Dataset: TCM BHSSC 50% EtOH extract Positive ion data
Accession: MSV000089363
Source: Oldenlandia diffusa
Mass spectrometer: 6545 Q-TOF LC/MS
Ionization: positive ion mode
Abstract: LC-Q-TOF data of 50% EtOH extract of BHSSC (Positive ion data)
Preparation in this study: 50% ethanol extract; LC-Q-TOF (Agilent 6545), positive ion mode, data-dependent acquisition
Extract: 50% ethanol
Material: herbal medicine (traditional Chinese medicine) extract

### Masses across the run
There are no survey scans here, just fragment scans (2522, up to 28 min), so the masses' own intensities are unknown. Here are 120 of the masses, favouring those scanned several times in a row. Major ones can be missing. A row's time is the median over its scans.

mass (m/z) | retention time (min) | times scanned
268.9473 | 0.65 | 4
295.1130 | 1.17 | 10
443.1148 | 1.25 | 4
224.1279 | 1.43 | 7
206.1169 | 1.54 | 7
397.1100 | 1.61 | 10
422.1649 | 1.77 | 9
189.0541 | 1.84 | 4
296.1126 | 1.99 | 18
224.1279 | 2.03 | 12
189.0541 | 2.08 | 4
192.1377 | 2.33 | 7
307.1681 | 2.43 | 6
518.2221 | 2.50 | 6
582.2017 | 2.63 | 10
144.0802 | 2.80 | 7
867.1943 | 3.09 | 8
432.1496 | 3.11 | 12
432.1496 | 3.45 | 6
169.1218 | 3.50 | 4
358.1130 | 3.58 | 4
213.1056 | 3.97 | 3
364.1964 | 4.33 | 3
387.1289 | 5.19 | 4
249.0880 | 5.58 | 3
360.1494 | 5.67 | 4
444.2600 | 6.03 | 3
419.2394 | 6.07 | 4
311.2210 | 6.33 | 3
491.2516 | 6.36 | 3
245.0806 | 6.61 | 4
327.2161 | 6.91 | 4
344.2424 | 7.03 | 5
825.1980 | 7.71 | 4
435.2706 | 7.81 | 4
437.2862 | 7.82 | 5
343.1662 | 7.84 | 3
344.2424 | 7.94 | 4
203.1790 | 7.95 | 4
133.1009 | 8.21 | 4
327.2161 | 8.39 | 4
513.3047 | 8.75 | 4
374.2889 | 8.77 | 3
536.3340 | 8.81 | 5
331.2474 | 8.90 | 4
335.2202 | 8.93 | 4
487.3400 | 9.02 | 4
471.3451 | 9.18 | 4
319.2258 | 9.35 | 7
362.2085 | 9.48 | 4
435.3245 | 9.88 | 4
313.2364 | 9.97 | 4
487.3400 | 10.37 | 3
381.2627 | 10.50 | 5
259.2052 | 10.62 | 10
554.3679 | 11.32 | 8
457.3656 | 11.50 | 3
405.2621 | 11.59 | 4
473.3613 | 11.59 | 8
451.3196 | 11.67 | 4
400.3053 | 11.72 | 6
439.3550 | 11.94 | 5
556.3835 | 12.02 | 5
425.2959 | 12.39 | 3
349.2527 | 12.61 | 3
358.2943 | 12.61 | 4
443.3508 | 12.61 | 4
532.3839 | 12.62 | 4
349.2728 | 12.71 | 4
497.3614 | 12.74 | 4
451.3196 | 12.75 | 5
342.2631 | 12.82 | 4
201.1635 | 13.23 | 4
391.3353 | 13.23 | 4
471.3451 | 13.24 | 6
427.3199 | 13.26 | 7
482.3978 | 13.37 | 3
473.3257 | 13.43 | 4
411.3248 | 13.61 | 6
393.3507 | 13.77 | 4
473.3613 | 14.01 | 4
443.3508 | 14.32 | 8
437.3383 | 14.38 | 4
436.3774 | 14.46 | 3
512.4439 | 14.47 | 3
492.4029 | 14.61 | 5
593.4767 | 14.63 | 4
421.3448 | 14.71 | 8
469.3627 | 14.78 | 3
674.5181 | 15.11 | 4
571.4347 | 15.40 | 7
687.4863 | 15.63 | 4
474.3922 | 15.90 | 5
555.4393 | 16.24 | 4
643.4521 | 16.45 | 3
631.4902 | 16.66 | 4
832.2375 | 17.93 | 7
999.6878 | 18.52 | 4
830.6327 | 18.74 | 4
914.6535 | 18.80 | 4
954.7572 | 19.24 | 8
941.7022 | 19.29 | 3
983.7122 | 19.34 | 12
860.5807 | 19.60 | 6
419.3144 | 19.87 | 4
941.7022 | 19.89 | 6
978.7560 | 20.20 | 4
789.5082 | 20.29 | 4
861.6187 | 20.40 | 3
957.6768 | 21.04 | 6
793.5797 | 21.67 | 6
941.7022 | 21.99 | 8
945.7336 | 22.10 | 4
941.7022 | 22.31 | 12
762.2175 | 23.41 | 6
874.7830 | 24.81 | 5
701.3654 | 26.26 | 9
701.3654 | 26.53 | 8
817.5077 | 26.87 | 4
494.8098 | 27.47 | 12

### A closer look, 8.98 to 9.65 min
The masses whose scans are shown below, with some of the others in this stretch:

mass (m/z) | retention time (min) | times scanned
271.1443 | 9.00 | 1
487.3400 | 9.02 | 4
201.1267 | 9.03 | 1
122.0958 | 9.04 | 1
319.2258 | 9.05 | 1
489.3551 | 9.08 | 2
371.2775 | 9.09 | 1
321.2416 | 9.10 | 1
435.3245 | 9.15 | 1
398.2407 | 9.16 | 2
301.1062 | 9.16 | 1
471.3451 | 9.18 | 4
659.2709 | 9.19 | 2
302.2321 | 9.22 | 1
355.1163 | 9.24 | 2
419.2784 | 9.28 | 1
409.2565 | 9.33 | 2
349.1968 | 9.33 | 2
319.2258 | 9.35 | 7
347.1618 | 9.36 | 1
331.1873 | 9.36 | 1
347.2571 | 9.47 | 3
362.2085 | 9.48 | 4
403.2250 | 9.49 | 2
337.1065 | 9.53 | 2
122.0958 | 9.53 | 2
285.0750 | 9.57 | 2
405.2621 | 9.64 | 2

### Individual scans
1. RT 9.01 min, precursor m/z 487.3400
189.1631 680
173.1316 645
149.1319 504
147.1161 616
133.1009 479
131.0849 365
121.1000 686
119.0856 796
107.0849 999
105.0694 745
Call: C30H47O5+; most likely C30H46O5 as [M+H]+. No structure assigned.
Fragment ions:
189.1631 = C14H21+
173.1316 = C13H17+
149.1319 = C11H17+
147.1161 = C11H15+
131.0849 = C10H11+
119.0856 = C9H11+
107.0849 = C8H11+
105.0694 = C8H9+

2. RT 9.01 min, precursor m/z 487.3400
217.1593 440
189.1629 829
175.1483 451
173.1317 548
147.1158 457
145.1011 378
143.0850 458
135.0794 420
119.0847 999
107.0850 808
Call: Composition C30H47O5+; not identified further. Class: Prenol lipids.
Fragment ions:
217.1593 = C15H21O+
189.1629 = C14H21+
175.1483 = C13H19+
173.1317 = C13H17+
147.1158 = C11H15+
145.1011 = C11H13+
143.0850 = C11H11+
135.0794 = C9H11O+
119.0847 = C9H11+
107.0850 = C8H11+

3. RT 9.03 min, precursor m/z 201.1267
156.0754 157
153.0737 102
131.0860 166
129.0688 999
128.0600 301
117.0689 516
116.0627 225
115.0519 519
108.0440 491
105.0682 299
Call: Ion formula probably C14H17O+.
Fragment ions:
131.0860 = C10H11+ (loss of C4H6O)
129.0688 = C10H9+ (loss of C4H8O)
117.0689 = C9H9+ (loss of C5H8O)
105.0682 = C8H9+ (loss of C6H8O)

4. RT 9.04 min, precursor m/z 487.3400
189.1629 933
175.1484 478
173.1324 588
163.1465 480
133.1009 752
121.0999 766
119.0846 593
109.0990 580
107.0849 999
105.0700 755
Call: Composition C30H47O5+; not identified further.
Fragment ions:
189.1629 = C14H21+
175.1484 = C13H19+
173.1324 = C13H17+
163.1465 = C12H19+
119.0846 = C9H11+
107.0849 = C8H11+
105.0700 = C8H9+

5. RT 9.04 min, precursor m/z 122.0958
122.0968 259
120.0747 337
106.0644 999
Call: C8H12N+; most likely C8H11N as [M+H]+. No structure assigned.
Fragment ions:
122.0968 = C8H12N+ (precursor)
106.0644 = C7H8N+ (loss of CH4)
Candidates for C8H11N [M+H]+, with the chance of each:
2,4,6-Trimethylpyridine, Cc1cc(C)nc(C)c1 (0.11)
2,4,5-trimethylpyridine, Cc1cc(C)c(C)cn1 (0.03)
2,3,6-trimethylpyridine, Cc1ccc(C)c(C)n1 (0.03)
2,3,4-trimethylpyridine, Cc1ccnc(C)c1C (0.03)
2,3,5-Trimethylpyridine, Cc1cnc(C)c(C)c1 (0.03)
not listed (0.77)

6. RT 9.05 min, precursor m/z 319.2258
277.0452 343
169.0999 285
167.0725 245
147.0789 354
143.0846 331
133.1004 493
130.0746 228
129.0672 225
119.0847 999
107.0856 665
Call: C20H31O3+; most likely C20H30O3 as [M+H]+. No structure assigned.
Fragment ions:
169.0999 = C13H13+
147.0789 = C10H11O+
143.0846 = C11H11+
119.0847 = C9H11+
107.0856 = C8H11+

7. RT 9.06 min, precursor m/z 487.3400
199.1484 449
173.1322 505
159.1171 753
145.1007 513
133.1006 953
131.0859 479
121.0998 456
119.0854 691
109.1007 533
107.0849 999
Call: C30H47O5+; most likely C30H46O5 as [M+H]+. No structure assigned.
Fragment ions:
199.1484 = C15H19+
173.1322 = C13H17+
159.1171 = C12H15+
145.1007 = C11H13+
131.0859 = C10H11+
119.0854 = C9H11+
109.1007 = C8H13+
107.0849 = C8H11+

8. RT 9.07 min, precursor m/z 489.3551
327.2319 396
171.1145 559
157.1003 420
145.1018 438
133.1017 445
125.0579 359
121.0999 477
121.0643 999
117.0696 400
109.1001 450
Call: Ion formula probably C30H49O5+.
Fragment ions:
327.2319 = C22H31O2+
157.1003 = C12H13+
145.1018 = C11H13+
125.0579 = C7H9O2+
121.0643 = C8H9O+
117.0696 = C9H9+
109.1001 = C8H13+

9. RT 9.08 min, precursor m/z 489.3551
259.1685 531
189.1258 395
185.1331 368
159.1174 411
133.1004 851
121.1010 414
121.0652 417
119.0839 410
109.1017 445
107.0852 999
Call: Ion formula probably C30H49O5+.
Fragment ions:
259.1685 = C17H23O2+
189.1258 = C13H17O+
185.1331 = C14H17+
159.1174 = C12H15+
121.0652 = C8H9O+
119.0839 = C9H11+
109.1017 = C8H13+
107.0852 = C8H11+

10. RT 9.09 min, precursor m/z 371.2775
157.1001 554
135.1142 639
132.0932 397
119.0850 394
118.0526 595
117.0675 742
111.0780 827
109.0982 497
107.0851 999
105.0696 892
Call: By mass alone: 119.0850 C9H11+, 107.0851 C8H11+, 105.0696 C8H9+.

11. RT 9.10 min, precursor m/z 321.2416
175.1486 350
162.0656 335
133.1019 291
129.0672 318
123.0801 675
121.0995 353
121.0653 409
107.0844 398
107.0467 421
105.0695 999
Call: C20H33O3+; most likely C20H32O3 as [M+H]+. No structure assigned.
Fragment ions:
175.1486 = C13H19+
123.0801 = C8H11O+
121.0653 = C8H9O+
107.0844 = C8H11+
105.0695 = C8H9+

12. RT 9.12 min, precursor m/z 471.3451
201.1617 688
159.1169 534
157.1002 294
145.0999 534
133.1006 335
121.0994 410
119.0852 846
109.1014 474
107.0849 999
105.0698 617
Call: C30H47O4+; most likely C30H46O4 as [M+H]+. No structure assigned.
Fragment ions:
201.1617 = C15H21+
159.1169 = C12H15+
157.1002 = C12H13+
145.0999 = C11H13+
119.0852 = C9H11+
109.1014 = C8H13+
107.0849 = C8H11+
105.0698 = C8H9+
Candidates for C30H46O4 [M+H]+, with the chance of each:
enoxolone, CC1(C(=O)O)CCC2(C)CCC3(C)C(=CC(=O)C4C5(C)CCC(O)C(C)(C)C5CCC43C)C2C1 (0.45)
11-Keto-beta-boswellic acid, CC1CCC2(C)CCC3(C)C(=CC(=O)C4C5(C)CCC(O)C(C)(C(=O)O)C5CCC43C)C2C1C (0.06)
Orbifomitellic acid, CC(C)=CCCC(C)C1CCC2(C)C3=C(CCC12C)C1(C)CCC(O)C(C)(C(=O)O)C1CC3=O (in silico) (0.04)
CC(=O)C1=C2CCC3C4(C)CCC(O)C(C)(C)C4CCC3(C)C2(C)CCC12CCC(C)OC2=O (0.03)
not listed (0.42)

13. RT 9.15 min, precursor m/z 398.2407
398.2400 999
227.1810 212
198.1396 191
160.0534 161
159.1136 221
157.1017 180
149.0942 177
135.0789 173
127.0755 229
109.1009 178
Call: C21H33N3NaO3+; most likely C21H33N3O3 as [M+Na]+. No structure assigned. This ion alone may not settle the call.
Fragment ions:
398.2400 = C21H33N3NaO3+ (precursor)
157.1017 = C12H13+
127.0755 = C7H11O2+
109.1009 = C8H13+

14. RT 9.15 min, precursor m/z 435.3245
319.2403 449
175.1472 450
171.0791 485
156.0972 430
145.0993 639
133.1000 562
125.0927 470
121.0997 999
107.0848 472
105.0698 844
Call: Ion formula probably C30H43O2+. This ion alone may not settle the call.
Fragment ions:
319.2403 = C24H31+
175.1472 = C13H19+
171.0791 = C12H11O+
145.0993 = C11H13+
107.0848 = C8H11+
105.0698 = C8H9+

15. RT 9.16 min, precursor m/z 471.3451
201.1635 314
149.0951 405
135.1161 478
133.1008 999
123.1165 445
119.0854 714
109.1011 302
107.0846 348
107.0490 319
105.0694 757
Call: Tentatively enoxolone, CC1(C(=O)O)CCC2(C)CCC3(C)C(=CC(=O)C4C5(C)CCC(O)C(C)(C)C5CCC43C)C2C1 (C30H46O4, [M+H]+).
Fragment ions:
201.1635 = C15H21+
149.0951 = C10H13O+
135.1161 = C10H15+
123.1165 = C9H15+
119.0854 = C9H11+
109.1011 = C8H13+
107.0846 = C8H11+
107.0490 = C7H7O+
105.0694 = C8H9+
Candidates for C30H46O4 [M+H]+, with the chance of each:
enoxolone, CC1(C(=O)O)CCC2(C)CCC3(C)C(=CC(=O)C4C5(C)CCC(O)C(C)(C)C5CCC43C)C2C1 (0.61)
Orbifomitellic acid, CC(C)=CCCC(C)C1CCC2(C)C3=C(CCC12C)C1(C)CCC(O)C(C)(C(=O)O)C1CC3=O (in silico) (0.05)
11-Keto-beta-boswellic acid, CC1CCC2(C)CCC3(C)C(=CC(=O)C4C5(C)CCC(O)C(C)(C(=O)O)C5CCC43C)C2C1C (0.05)
not listed (0.29)

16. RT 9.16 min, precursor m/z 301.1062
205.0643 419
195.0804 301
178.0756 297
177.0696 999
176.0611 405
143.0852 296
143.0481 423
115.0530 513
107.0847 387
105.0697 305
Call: Ion formula probably C17H17O5+.
Fragment ions:
205.0643 = C15H9O+
195.0804 = C14H11O+
177.0696 = C14H9+
143.0852 = C11H11+
143.0481 = C10H7O+
115.0530 = C9H7+
107.0847 = C8H11+
105.0697 = C8H9+

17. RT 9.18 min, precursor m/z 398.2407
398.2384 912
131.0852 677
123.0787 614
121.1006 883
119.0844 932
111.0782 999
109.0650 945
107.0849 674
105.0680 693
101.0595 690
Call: C21H33N3NaO3+; most likely C21H33N3O3 as [M+Na]+. No structure assigned. This ion alone may not settle the call.
Fragment ions:
398.2384 = C21H33N3NaO3+ (precursor)
131.0852 = C10H11+
119.0844 = C9H11+
111.0782 = C5H12NaO+
109.0650 = C7H9O+
107.0849 = C8H11+
101.0595 = C5H9O2+

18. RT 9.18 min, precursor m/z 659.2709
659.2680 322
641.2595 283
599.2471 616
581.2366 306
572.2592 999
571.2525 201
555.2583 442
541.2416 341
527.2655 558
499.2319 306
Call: Neutral losses: H2O to 641.2595, C2H4O2 to 599.2471. Formula candidates: C35H39N4O9+ 0.14.

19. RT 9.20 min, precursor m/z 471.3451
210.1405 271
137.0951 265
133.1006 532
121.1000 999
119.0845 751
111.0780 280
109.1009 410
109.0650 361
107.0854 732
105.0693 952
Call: Ion formula probably C30H47O4+.
Fragment ions:
137.0951 = C9H13O+
119.0845 = C9H11+
109.1009 = C8H13+
109.0650 = C7H9O+
107.0854 = C8H11+
105.0693 = C8H9+

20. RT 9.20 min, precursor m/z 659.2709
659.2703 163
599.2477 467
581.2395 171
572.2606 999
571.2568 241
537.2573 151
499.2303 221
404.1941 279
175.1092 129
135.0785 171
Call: Neutral losses: C2H4O2 to 599.2477.

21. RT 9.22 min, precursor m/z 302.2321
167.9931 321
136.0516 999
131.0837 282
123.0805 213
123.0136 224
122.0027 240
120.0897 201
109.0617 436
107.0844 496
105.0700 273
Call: Ion formula probably C16H32NO4+. Much of the strong signal is not assigned to this ion.

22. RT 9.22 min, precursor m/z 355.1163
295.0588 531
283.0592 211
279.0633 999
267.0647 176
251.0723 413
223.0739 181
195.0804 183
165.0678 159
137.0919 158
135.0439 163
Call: Ion formula probably C20H19O6+.
Fragment ions:
295.0588 = C17H11O5+ (loss of C3H8O)
283.0592 = C16H11O5+ (loss of C4H8O)
279.0633 = C17H11O4+ (loss of C3H8O2)
267.0647 = C16H11O4+ (loss of C4H8O2)
223.0739 = C15H11O2+
195.0804 = C14H11O+
165.0678 = C13H9+
135.0439 = C8H7O2+

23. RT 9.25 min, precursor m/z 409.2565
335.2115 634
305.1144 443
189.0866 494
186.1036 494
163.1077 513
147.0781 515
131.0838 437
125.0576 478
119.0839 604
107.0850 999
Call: Ion formula probably C21H38NaO6+. This ion alone may not settle the call.
Fragment ions:
189.0866 = C10H14NaO2+
163.1077 = C9H16NaO+
147.0781 = C8H12NaO+
125.0576 = C5H10NaO2+
107.0850 = C8H11+

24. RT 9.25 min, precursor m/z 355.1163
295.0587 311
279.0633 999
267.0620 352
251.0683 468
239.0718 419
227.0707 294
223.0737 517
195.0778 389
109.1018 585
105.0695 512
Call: Ion formula probably C20H19O6+.
Fragment ions:
295.0587 = C17H11O5+ (loss of C3H8O)
279.0633 = C17H11O4+ (loss of C3H8O2)
267.0620 = C16H11O4+ (loss of C4H8O2)
251.0683 = C16H11O3+
227.0707 = C14H11O3+
223.0737 = C15H11O2+
109.1018 = C8H13+
105.0695 = C8H9+
Candidates for C20H18O6 [M+H]+, with the chance of each:
CC1(C)Oc2ccc(-c3coc4cc(O)ccc4c3=O)cc2C(O)C1O (0.22)
not listed (0.78)

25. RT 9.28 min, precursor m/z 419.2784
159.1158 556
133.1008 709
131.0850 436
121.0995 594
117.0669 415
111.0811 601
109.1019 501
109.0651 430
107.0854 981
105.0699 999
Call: Ion formula probably C25H39O5+.
Fragment ions:
159.1158 = C12H15+
131.0850 = C10H11+
111.0811 = C7H11O+
109.1019 = C8H13+
109.0651 = C7H9O+
107.0854 = C8H11+
105.0699 = C8H9+

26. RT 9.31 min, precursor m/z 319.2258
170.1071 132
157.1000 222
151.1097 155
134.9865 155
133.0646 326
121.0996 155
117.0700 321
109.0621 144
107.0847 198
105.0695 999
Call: Composition C20H31O3+; not identified further.
Fragment ions:
157.1000 = C12H13+
133.0646 = C9H9O+
117.0700 = C9H9+
107.0847 = C8H11+
105.0695 = C8H9+

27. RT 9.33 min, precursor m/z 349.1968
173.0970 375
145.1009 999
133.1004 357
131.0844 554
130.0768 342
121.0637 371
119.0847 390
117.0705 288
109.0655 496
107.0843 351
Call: By mass alone: 145.1009 C11H13+, 117.0705 C9H9+, 109.0655 C7H9O+. Formula candidates: C15H29N2O7+ 0.21.

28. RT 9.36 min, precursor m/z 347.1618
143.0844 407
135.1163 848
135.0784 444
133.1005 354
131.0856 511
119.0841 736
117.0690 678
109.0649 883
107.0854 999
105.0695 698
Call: Ion formula probably C18H28KO4+. This ion alone may not settle the call.
Fragment ions:
143.0844 = C11H11+
135.1163 = C10H15+
131.0856 = C10H11+
119.0841 = C9H11+
117.0690 = C9H9+
109.0649 = C7H9O+
107.0854 = C8H11+
105.0695 = C8H9+

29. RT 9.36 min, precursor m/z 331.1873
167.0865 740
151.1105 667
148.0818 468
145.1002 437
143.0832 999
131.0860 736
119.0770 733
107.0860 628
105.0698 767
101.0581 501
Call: Composition C18H28NaO4+; not identified further. This ion alone may not settle the call.
Fragment ions:
151.1105 = C10H15O+
145.1002 = C11H13+
131.0860 = C10H11+
107.0860 = C8H11+
105.0698 = C8H9+
101.0581 = C5H9O2+

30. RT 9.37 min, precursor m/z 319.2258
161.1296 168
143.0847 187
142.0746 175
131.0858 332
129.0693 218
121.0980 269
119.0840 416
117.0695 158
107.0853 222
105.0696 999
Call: Composition C20H31O3+; not identified further.
Fragment ions:
143.0847 = C11H11+
131.0858 = C10H11+
129.0693 = C10H9+
119.0840 = C9H11+
117.0695 = C9H9+
107.0853 = C8H11+
105.0696 = C8H9+

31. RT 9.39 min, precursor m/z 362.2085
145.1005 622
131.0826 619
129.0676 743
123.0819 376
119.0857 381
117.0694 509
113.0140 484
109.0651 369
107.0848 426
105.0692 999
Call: By mass alone: 145.1005 C11H13+, 119.0857 C9H11+, 117.0694 C9H9+.

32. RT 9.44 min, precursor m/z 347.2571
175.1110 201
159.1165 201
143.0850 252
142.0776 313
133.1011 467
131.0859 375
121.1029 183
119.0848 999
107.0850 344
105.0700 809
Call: Composition C22H35O3+; not identified further.
Fragment ions:
175.1110 = C12H15O+
159.1165 = C12H15+
143.0850 = C11H11+
131.0859 = C10H11+
119.0848 = C9H11+
107.0850 = C8H11+
105.0700 = C8H9+

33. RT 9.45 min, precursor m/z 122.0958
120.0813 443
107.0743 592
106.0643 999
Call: Tentatively N,N-Dimethylaniline, CN(C)c1ccccc1 (C8H11N, [M+H]+).

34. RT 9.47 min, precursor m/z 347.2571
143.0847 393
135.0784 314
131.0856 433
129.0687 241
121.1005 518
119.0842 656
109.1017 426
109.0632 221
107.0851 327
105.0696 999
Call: Composition C22H35O3+; not identified further.
Fragment ions:
143.0847 = C11H11+
131.0856 = C10H11+
129.0687 = C10H9+
119.0842 = C9H11+
109.1017 = C8H13+
109.0632 = C7H9O+
107.0851 = C8H11+
105.0696 = C8H9+

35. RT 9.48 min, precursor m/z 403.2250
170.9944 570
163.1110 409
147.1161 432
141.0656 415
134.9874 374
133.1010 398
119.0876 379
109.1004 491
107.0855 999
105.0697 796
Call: By mass alone: 107.0855 C8H11+, 105.0697 C8H9+.

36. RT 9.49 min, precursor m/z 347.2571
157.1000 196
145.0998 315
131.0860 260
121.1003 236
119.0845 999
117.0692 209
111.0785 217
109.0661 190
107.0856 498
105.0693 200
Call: Composition C22H35O3+; not identified further.
Fragment ions:
157.1000 = C12H13+
145.0998 = C11H13+
131.0860 = C10H11+
119.0845 = C9H11+
117.0692 = C9H9+
107.0856 = C8H11+
105.0693 = C8H9+

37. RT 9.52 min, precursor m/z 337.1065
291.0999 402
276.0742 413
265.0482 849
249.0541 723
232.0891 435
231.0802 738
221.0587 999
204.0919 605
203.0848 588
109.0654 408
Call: C20H17O5+; most likely C20H16O5 as [M+H]+. No structure assigned.
Fragment ions:
291.0999 = C19H15O3+ (loss of CH2O2)
265.0482 = C16H9O4+ (loss of C4H8O)
249.0541 = C16H9O3+ (loss of C4H8O2)
231.0802 = C17H11O+
221.0587 = C15H9O2+
203.0848 = C16H11+
109.0654 = C7H9O+
Candidates for C20H16O5 [M+H]+, with the chance of each:
COc1cccc2c1C(=O)c1ccc3c(c1C2=O)C(=O)CC(C)(O)C3 (0.05)
Fujianmycin B, COc1cccc2c1C(=O)c1ccc3c(c1C2=O)C(=O)CC(C)C3O (0.05)
C=C1OC(=O)c2cc(-c3ccc(C(=O)C(C)C)c(C(=O)O)c3)ccc21 (0.03)
not listed (0.87)

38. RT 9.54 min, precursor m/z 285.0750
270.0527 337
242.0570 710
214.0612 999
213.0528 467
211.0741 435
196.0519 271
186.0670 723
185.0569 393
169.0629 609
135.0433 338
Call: C16H13O5+; most likely C16H12O5 as [M+H]+. No structure assigned.
Fragment ions:
213.0528 = C13H9O3+ (loss of C3H4O2)
211.0741 = C14H11O2+ (loss of C2H2O3)
169.0629 = C12H9O+
135.0433 = C8H7O2+

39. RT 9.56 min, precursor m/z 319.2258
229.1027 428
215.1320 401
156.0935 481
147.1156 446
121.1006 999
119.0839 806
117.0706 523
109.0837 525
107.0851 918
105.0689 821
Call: C20H31O3+; most likely C20H30O3 as [M+H]+. No structure assigned.
Fragment ions:
147.1156 = C11H15+
119.0839 = C9H11+
117.0706 = C9H9+
107.0851 = C8H11+
105.0689 = C8H9+

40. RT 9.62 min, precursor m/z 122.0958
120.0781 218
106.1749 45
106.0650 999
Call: C8H12N+; most likely C8H11N as [M+H]+. No structure assigned.
Fragment ions:
106.0650 = C7H8N+ (loss of CH4)
Candidates for C8H11N [M+H]+, with the chance of each:
N,N-Dimethylaniline, CN(C)c1ccccc1 (0.07)
5-Ethyl-2-methylpyridine, CCc1ccc(C)nc1 (0.07)
not listed (0.86)

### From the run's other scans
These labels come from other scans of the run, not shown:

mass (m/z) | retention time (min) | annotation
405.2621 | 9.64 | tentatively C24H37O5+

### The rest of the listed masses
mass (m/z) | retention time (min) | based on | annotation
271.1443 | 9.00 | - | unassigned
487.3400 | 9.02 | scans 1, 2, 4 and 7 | probably C30H46O5 [M+H]+
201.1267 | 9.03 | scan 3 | tentatively C14H17O+
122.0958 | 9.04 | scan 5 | probably C8H11N [M+H]+
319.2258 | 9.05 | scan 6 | probably C20H30O3 [M+H]+
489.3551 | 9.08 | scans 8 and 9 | tentatively C30H49O5+
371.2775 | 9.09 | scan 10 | unassigned
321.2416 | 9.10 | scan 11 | probably C20H32O3 [M+H]+
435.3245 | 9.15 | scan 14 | tentatively C30H43O2+
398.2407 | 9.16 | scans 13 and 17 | probably C21H33N3O3 [M+Na]+
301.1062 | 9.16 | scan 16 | tentatively C17H17O5+
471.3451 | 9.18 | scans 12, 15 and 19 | tentatively enoxolone, C30H46O4 [M+H]+
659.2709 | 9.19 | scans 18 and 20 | unassigned
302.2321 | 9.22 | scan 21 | tentatively C16H32NO4+ (the spectrum may be mixed)
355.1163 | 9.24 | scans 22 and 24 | tentatively C20H19O6+
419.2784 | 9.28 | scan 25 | tentatively C25H39O5+
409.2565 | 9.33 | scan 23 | tentatively C21H38NaO6+
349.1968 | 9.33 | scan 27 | unassigned
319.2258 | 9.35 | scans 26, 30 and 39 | probably C20H30O3 [M+H]+
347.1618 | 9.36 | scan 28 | tentatively C18H28KO4+
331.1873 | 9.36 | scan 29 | probably C18H28NaO4+
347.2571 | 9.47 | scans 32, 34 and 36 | C22H35O3+
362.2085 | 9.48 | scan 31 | unassigned
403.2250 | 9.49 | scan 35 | unassigned
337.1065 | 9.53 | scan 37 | probably C20H16O5 [M+H]+
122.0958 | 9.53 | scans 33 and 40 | tentatively N,N-Dimethylaniline, C8H11N [M+H]+, usually a lab contaminant
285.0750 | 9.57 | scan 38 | probably C16H12O5 [M+H]+